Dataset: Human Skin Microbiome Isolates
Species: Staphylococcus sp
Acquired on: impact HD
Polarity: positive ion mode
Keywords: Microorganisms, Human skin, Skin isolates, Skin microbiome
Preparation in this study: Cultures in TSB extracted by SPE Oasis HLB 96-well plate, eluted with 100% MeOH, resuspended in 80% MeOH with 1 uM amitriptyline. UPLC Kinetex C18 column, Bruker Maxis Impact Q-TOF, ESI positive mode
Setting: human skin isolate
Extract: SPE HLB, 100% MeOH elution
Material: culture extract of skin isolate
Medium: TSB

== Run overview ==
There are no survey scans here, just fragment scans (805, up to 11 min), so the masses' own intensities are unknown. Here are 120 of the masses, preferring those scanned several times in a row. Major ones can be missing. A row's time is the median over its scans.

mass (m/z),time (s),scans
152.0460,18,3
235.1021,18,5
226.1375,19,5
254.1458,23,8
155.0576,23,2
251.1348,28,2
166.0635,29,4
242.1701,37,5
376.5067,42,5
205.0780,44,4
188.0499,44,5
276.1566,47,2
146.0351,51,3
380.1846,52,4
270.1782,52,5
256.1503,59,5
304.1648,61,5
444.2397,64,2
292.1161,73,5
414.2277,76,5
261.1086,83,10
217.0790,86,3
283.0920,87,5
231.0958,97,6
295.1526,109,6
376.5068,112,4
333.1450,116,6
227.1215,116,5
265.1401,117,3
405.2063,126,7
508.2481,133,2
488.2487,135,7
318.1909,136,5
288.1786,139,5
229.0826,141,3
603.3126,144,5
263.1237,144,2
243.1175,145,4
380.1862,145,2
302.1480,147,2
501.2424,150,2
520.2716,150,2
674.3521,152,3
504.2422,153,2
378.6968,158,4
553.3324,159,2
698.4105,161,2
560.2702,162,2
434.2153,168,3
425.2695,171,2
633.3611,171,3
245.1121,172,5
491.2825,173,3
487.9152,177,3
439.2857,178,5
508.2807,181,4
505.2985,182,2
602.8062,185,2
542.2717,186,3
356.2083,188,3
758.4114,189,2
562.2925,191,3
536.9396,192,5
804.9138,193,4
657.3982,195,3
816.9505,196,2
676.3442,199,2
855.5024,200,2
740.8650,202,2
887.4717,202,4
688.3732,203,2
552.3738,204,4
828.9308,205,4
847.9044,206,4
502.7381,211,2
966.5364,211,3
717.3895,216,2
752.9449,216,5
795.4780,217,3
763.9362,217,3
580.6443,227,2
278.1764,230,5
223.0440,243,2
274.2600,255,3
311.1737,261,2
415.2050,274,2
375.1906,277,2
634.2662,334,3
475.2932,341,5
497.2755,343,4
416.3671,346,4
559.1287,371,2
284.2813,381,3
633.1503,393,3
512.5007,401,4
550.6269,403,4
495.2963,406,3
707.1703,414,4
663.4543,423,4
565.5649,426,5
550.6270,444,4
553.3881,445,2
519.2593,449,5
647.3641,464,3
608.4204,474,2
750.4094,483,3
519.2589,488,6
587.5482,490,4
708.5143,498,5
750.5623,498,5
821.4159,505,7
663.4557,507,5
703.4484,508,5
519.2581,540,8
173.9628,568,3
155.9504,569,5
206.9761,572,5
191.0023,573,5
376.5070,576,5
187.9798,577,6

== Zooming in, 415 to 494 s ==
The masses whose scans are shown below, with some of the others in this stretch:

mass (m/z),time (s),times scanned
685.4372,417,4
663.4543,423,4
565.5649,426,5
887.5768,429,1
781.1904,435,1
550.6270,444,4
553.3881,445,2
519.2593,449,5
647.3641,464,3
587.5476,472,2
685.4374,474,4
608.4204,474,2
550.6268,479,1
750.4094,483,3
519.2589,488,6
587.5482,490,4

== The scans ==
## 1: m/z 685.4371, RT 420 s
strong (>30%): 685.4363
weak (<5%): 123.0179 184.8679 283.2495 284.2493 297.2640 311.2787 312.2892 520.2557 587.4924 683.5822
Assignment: Ion formula C42H63NaO4P+; adduct and structure open. This ion alone may not settle the call.

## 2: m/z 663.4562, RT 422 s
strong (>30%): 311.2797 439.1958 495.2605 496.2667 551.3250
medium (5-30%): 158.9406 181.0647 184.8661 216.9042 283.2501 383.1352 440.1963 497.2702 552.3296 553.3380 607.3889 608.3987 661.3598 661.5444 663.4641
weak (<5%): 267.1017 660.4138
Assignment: Ion formula C42H64O4P+; adduct and structure open. A better scan would help confirm this. Some main peaks are unassigned, so the spectrum may be mixed.

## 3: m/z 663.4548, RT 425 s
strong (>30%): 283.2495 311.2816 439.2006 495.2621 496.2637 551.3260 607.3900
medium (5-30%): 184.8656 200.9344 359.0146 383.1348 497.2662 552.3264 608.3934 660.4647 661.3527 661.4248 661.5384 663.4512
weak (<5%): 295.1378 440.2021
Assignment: Ion formula C42H64O4P+; adduct and structure open. A better scan would help confirm this.

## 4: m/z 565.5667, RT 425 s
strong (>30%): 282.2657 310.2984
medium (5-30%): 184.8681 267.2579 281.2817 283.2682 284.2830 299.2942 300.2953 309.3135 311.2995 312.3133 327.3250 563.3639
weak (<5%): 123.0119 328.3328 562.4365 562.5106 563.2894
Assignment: Ranked ion formulas (unconfirmed): C36H73N2O2+ 0.18. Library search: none.

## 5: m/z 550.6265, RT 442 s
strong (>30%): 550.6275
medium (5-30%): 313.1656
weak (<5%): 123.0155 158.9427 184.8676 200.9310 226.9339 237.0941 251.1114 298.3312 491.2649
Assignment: Reads as inorganic or metal-containing ion. A better scan would help confirm this. Confidence 0.78.

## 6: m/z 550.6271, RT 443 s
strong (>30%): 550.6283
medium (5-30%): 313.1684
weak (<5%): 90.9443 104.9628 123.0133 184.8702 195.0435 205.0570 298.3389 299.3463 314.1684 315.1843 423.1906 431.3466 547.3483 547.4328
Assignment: Reads as inorganic or metal-containing ion. A better scan would help confirm this. Confidence 0.78.

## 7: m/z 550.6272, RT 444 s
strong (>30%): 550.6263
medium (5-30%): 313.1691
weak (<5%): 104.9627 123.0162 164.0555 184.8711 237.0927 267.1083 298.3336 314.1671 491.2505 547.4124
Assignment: Reads as inorganic or metal-containing ion. A better scan would help confirm this. Confidence 0.78.

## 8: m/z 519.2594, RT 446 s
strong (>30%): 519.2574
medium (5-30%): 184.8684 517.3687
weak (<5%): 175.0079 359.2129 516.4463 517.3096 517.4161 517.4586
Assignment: Tentative composition C27H34F3N4O3+. A better scan would help confirm this.

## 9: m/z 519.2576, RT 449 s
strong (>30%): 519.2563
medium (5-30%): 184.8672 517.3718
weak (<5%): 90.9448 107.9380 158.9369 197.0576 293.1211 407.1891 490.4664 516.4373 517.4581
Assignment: Tentative composition C27H34F3N4O3+. A better scan would help confirm this.

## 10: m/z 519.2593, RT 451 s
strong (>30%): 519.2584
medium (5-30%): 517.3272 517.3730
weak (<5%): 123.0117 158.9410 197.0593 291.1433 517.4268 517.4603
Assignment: Tentative composition C27H34F3N4O3+. A better scan would help confirm this.

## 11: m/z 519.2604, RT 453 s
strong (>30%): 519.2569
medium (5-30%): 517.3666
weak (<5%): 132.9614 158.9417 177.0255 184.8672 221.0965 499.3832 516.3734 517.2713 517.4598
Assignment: Tentative composition C27H34F3N4O3+. A better scan would help confirm this.

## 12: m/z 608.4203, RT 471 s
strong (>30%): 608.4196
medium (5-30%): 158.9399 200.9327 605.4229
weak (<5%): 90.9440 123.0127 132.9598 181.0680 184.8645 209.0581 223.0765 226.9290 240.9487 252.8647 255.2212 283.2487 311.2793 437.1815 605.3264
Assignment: Tentative composition C31H64NO6P2+. A better scan would help confirm this.

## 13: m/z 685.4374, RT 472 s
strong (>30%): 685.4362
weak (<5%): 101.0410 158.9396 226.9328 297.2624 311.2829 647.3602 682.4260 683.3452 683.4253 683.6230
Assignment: Ion formula C42H63NaO4P+; adduct and structure open. This ion alone may not settle the call.

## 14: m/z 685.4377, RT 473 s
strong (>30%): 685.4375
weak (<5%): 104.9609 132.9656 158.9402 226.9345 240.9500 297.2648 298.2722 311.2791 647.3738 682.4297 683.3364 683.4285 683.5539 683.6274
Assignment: Ion formula C42H63NaO4P+; adduct and structure open. This ion alone may not settle the call.

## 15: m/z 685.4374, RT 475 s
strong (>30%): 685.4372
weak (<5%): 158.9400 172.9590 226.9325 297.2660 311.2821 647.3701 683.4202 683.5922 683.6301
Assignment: Ion formula C42H63NaO4P+; adduct and structure open. This ion alone may not settle the call.

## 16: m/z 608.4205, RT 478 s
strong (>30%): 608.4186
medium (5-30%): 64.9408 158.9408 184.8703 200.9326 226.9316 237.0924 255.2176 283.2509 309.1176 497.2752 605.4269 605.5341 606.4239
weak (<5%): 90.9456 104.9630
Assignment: Tentative composition C31H64NO6P2+. A better scan would help confirm this.

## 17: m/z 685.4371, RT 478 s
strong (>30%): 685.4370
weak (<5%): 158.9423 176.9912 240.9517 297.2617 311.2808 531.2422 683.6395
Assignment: Ion formula C42H63NaO4P+; adduct and structure open. This ion alone may not settle the call.

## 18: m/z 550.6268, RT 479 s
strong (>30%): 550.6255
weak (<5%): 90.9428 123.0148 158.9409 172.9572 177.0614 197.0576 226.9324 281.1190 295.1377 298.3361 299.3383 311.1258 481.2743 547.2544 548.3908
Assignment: Reads as inorganic or metal-containing ion. A better scan would help confirm this. Confidence 0.78.

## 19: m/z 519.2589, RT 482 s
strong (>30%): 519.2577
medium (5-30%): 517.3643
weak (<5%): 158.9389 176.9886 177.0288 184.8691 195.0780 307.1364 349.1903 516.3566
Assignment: Tentative composition C27H34F3N4O3+. A better scan would help confirm this.

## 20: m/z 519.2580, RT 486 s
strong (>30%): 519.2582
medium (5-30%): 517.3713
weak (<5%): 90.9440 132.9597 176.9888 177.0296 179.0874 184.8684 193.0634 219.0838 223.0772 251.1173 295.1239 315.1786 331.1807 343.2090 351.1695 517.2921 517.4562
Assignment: Tentative composition C27H34F3N4O3+. A better scan would help confirm this.

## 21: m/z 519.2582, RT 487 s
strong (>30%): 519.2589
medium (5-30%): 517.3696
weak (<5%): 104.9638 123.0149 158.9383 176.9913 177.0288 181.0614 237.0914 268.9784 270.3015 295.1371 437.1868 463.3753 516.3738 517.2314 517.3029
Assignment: Tentative composition C27H34F3N4O3+. A better scan would help confirm this.

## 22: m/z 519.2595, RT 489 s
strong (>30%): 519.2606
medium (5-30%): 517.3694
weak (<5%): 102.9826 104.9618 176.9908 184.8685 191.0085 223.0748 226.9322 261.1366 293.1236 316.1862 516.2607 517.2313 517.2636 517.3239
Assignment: Tentative composition C27H34F3N4O3+. A better scan would help confirm this.

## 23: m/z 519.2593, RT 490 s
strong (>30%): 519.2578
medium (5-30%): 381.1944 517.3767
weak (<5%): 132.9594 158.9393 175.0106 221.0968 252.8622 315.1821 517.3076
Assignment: Tentative composition C27H34F3N4O3+. A better scan would help confirm this.

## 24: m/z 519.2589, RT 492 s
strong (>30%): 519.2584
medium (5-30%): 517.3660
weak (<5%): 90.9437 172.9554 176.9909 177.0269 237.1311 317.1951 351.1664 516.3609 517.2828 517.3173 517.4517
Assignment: Tentative composition C27H34F3N4O3+.

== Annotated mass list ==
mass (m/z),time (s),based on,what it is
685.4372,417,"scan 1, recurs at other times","probably C42H63NaO4P+ (perhaps background, or a peak's tail)"
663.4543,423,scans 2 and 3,probably C42H64O4P+ (the spectrum may be mixed)
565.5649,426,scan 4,unknown
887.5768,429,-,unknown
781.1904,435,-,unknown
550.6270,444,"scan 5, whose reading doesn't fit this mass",unknown
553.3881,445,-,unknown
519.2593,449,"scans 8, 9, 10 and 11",tentatively C27H34F3N4O3+
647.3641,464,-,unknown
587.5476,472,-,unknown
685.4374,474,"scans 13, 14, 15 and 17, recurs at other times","probably C42H63NaO4P+ (perhaps background, or a peak's tail)"
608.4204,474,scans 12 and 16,tentatively C31H64NO6P2+
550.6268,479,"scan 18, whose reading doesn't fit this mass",unknown
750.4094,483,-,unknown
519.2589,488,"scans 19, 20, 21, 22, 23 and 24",tentatively C27H34F3N4O3+
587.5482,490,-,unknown